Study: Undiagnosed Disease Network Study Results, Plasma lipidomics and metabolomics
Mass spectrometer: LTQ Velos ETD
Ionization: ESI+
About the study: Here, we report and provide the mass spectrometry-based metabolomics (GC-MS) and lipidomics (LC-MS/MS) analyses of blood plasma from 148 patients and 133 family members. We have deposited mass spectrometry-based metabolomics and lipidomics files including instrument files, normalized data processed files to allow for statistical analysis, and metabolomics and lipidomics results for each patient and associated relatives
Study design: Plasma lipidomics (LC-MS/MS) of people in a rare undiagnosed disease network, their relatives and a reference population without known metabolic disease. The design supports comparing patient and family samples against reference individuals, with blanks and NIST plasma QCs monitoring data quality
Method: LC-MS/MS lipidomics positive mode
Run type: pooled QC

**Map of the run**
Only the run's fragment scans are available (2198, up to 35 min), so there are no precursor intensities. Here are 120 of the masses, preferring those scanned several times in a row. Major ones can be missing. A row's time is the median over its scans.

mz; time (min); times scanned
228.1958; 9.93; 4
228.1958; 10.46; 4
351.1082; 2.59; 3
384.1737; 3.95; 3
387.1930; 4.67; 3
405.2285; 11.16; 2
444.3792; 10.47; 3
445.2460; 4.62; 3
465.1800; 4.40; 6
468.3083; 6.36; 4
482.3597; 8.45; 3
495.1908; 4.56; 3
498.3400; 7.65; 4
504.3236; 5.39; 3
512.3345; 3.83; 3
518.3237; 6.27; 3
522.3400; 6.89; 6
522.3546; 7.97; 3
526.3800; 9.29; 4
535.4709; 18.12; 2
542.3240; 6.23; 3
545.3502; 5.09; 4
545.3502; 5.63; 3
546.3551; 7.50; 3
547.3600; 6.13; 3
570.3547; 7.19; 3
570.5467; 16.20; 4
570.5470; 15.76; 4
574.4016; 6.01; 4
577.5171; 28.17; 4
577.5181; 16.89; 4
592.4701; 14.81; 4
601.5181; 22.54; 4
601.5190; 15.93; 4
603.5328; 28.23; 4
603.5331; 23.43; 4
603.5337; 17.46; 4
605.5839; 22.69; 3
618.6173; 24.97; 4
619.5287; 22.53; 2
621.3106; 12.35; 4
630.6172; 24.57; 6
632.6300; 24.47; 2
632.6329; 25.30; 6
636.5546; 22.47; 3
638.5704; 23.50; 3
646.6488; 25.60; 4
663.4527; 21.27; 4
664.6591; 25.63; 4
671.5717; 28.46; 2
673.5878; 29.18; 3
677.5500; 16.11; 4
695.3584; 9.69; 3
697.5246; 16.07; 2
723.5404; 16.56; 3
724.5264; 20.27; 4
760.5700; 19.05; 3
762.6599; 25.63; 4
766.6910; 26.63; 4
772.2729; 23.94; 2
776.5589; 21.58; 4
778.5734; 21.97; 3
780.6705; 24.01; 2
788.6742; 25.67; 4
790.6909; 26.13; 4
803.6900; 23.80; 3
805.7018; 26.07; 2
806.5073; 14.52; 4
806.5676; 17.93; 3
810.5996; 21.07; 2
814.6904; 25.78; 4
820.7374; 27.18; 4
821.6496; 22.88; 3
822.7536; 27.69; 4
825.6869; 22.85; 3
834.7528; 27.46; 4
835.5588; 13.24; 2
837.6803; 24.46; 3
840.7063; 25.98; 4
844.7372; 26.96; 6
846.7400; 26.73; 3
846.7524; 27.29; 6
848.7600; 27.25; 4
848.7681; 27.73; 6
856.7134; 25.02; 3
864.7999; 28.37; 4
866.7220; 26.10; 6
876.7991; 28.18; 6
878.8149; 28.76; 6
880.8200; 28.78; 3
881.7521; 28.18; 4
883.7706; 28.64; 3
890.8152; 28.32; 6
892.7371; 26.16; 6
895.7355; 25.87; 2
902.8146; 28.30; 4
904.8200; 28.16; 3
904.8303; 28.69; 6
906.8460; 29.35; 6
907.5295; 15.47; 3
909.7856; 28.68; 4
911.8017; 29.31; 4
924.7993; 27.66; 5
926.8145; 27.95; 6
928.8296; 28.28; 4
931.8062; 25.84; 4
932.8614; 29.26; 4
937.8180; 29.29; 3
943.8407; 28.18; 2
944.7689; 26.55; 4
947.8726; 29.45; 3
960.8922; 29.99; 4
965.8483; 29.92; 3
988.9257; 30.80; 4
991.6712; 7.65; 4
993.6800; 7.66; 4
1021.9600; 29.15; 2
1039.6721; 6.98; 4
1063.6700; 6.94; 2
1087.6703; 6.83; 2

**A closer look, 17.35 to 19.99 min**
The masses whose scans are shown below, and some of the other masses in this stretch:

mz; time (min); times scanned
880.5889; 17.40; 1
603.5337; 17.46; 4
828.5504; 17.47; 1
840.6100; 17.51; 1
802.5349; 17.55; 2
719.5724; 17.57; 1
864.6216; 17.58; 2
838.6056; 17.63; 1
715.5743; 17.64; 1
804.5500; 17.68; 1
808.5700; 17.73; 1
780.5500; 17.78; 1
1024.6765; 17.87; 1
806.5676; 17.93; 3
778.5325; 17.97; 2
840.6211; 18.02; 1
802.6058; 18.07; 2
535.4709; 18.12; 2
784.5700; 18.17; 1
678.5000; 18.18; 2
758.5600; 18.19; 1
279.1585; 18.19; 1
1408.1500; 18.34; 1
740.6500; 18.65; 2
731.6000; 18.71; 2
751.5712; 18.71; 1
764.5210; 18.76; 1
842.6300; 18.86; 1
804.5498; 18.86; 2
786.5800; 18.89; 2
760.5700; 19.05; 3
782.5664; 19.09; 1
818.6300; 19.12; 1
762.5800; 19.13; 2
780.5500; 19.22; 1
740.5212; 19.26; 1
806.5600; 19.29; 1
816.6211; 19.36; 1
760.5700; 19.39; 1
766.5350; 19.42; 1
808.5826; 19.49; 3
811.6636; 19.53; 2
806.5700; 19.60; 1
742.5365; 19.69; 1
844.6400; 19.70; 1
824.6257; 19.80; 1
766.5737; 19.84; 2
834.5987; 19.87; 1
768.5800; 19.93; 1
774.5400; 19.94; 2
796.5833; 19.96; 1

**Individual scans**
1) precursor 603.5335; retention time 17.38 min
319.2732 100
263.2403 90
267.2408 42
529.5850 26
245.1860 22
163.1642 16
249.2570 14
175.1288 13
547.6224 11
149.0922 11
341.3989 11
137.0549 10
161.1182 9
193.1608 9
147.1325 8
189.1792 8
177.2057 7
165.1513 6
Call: Ion formula probably C39H71O4+. Some main peaks are unassigned, so the spectrum may be mixed.

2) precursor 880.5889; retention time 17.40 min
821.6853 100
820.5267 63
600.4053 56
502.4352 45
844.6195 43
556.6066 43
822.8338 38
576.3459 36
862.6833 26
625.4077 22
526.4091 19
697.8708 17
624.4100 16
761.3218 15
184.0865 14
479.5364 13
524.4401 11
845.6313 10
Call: Ion formula probably C45H87NO13P+. A better scan would help confirm this.

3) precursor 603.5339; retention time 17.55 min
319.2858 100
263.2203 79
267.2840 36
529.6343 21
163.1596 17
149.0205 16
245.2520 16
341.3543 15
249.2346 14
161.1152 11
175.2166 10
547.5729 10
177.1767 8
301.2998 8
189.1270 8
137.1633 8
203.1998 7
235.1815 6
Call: Ion formula probably C39H71O4+.

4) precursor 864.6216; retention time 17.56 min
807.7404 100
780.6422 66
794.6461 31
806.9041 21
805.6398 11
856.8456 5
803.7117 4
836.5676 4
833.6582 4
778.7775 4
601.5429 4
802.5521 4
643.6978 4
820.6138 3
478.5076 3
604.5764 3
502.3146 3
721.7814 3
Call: Ion formula probably C46H90NO11S+. A better scan would help confirm this.

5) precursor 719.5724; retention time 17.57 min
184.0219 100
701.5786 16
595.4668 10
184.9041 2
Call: Ion formula probably C39H80N2O7P+. A better scan would help confirm this. Some main peaks are unassigned, so the spectrum may be mixed.

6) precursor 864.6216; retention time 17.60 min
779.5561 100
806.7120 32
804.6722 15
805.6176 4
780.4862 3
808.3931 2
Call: Ion formula probably C46H90NO11S+. A better scan would help confirm this.

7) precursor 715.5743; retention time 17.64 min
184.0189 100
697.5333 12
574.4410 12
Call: Ion formula probably C40H80N2O6P+. A better scan would help confirm this.

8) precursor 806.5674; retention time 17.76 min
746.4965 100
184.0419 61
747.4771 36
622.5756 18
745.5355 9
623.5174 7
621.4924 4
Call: Ion formula probably C46H81NO8P+. A better scan would help confirm this.

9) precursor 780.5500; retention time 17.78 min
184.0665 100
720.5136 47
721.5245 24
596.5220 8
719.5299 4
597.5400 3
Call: Ion formula probably C44H79NO8P+. A better scan would help confirm this.

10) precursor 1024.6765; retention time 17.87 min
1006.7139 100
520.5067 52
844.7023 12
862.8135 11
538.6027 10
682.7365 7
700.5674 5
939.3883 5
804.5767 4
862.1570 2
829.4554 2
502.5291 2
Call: Ion formula probably C52H98NO18+. Some main peaks are unassigned, so the spectrum may be mixed.

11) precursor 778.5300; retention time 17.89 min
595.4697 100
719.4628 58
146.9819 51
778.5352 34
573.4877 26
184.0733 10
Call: Ion formula probably C42H78NNaO8P+.
Assigned peaks: 778.5352 = C42H78NNaO8P+ precursor; 719.4628 = C39H69NaO8P+; 146.9819 = C2H5NaO4P+

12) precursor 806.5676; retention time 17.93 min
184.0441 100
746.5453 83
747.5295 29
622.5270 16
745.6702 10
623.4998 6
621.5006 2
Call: A weak lead: PC 38:6, C46H80NO8P, [M+H]+. A better scan would help confirm this.
Assigned peaks: 747.5295 = C44H76O7P+; 746.5453 = C44H77NO6P+; 623.4998 = C34H72O7P+

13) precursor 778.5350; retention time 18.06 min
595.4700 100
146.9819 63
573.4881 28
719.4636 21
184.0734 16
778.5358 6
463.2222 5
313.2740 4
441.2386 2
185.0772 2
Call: Ion formula probably C42H78NNaO8P+. Likely class: Glycerophospholipids.
Assigned peaks: 778.5358 = C42H78NNaO8P+ precursor; 719.4636 = C39H69NaO8P+; 463.2222 = C23H37NaO6P+; 146.9819 = C2H5NaO4P+

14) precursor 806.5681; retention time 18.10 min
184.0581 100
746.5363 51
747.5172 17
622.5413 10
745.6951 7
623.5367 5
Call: Ion formula probably C46H81NO8P+. A better scan would help confirm this.

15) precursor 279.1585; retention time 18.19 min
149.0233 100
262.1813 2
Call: Likely formula C16H22O4 ([M+H]+, ion C16H23O4+).
Assigned peaks: 149.0233 = C8H5O3+
Possible structures for C16H22O4 [M+H]+ (probability): Diisobutyl phthalate, CC(C)COC(=O)c1ccccc1C(=O)OCC(C)C, p=0.29; Dibutyl phthalate, CCCCOC(=O)c1ccccc1C(=O)OCCCC, p=0.08; Octyl hydrogen phthalate, CCCCCCCCOC(=O)c1ccccc1C(=O)O, p=0.07; MEHP, CCCCC(CC)COC(=O)c1ccccc1C(=O)O, p=0.06; none of these, p=0.50

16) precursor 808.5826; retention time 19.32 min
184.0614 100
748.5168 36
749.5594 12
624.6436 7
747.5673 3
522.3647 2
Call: Ion formula probably C46H83NO8P+. A better scan would help confirm this.
Assigned peaks: 624.6436 = C44H82N+; 184.0614 = C8H10NO4+

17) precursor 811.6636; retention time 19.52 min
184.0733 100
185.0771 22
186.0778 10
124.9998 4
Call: A weak lead: SM 42:3;O2, C47H91N2O6P, [M+H]+.
Assigned peaks: 184.0733 = C5H15NO4P+

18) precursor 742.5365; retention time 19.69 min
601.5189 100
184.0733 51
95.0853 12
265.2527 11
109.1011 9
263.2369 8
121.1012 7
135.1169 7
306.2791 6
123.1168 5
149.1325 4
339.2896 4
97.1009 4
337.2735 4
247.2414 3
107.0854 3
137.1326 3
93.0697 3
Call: The ion is C41H77NO8P+. Likely class: Glycerophospholipids.
Assigned peaks: 601.5189 = C39H69O4+; 306.2791 = C20H36NO+; 265.2527 = C18H33O+; 263.2369 = C18H31O+; 184.0733 = C5H15NO4P+; 149.1325 = C11H17+; 135.1169 = C10H15+; 123.1168 = C9H15+; 121.1012 = C9H13+; 109.1011 = C8H13+; 95.0853 = C7H11+

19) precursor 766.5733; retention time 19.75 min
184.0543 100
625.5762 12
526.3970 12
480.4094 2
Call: The ion is C44H81NO7P+. A better scan would help confirm this. Some main peaks are unassigned, so the spectrum may be mixed.

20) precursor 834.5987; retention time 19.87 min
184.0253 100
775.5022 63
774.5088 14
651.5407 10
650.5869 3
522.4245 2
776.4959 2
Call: Ion formula probably C48H85NO8P+. A better scan would help confirm this.

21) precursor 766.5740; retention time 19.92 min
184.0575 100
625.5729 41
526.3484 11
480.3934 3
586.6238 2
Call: Ion formula probably C44H81NO7P+. A better scan would help confirm this.

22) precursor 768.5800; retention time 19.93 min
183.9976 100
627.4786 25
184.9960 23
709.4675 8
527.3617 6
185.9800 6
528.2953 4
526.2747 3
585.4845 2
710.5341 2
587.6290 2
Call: Ion formula probably C44H81NO7P+. The selected precursor is its M+2 isotope peak.

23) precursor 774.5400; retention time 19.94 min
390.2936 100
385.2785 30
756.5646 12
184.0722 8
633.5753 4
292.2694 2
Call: Ion formula probably C45H77NO7P+. A better scan would help confirm this.

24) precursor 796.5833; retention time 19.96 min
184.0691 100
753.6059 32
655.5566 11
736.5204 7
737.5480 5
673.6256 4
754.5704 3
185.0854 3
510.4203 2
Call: The ion is C45H83NO8P+.

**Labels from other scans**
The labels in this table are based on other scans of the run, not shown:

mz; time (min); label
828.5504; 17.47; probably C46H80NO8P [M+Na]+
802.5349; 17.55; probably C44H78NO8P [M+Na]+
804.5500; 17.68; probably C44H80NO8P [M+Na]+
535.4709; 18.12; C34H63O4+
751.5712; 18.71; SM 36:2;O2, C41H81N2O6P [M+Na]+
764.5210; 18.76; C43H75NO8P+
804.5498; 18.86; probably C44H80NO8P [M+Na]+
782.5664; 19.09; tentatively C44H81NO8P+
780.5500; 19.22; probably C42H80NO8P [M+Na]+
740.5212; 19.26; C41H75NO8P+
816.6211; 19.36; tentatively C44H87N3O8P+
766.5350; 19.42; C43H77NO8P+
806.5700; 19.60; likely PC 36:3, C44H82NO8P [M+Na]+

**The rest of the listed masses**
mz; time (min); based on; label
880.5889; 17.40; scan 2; tentatively C45H87NO13P+
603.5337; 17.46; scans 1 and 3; tentatively C39H71O4+ (the spectrum may be mixed)
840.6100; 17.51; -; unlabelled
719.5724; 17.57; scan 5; tentatively C39H80N2O7P+ (the spectrum may be mixed)
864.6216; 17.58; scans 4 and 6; tentatively C46H90NO11S+
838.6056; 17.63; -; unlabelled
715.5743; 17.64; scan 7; tentatively C40H80N2O6P+
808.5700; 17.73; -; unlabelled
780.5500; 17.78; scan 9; tentatively C44H79NO8P+
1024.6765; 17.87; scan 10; tentatively C52H98NO18+ (the spectrum may be mixed)
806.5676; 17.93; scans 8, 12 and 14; tentatively PC 38:6, C46H80NO8P [M+H]+
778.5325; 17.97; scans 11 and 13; tentatively C42H78NNaO8P+
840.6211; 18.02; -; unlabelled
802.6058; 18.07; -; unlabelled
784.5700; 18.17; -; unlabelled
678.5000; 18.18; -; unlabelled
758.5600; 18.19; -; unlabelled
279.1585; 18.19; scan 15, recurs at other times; probably C16H22O4 [M+H]+ (perhaps background, or a peak's tail)
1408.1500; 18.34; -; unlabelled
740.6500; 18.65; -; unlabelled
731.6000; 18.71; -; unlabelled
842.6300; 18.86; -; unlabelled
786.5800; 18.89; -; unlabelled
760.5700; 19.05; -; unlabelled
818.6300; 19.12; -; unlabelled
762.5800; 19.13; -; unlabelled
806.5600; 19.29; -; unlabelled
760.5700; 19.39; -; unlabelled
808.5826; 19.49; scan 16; tentatively C46H83NO8P+
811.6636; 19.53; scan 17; tentatively SM 42:3;O2, C47H91N2O6P [M+H]+
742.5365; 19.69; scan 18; C41H77NO8P+
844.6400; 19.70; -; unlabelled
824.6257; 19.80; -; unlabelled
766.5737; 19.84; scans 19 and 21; probably C44H81NO7P+ (the spectrum may be mixed)
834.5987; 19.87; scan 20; tentatively C48H85NO8P+
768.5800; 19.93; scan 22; perhaps an isotope peak of C44H81NO7P+
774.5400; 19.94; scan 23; tentatively C45H77NO7P+
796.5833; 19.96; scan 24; probably C45H83NO8P+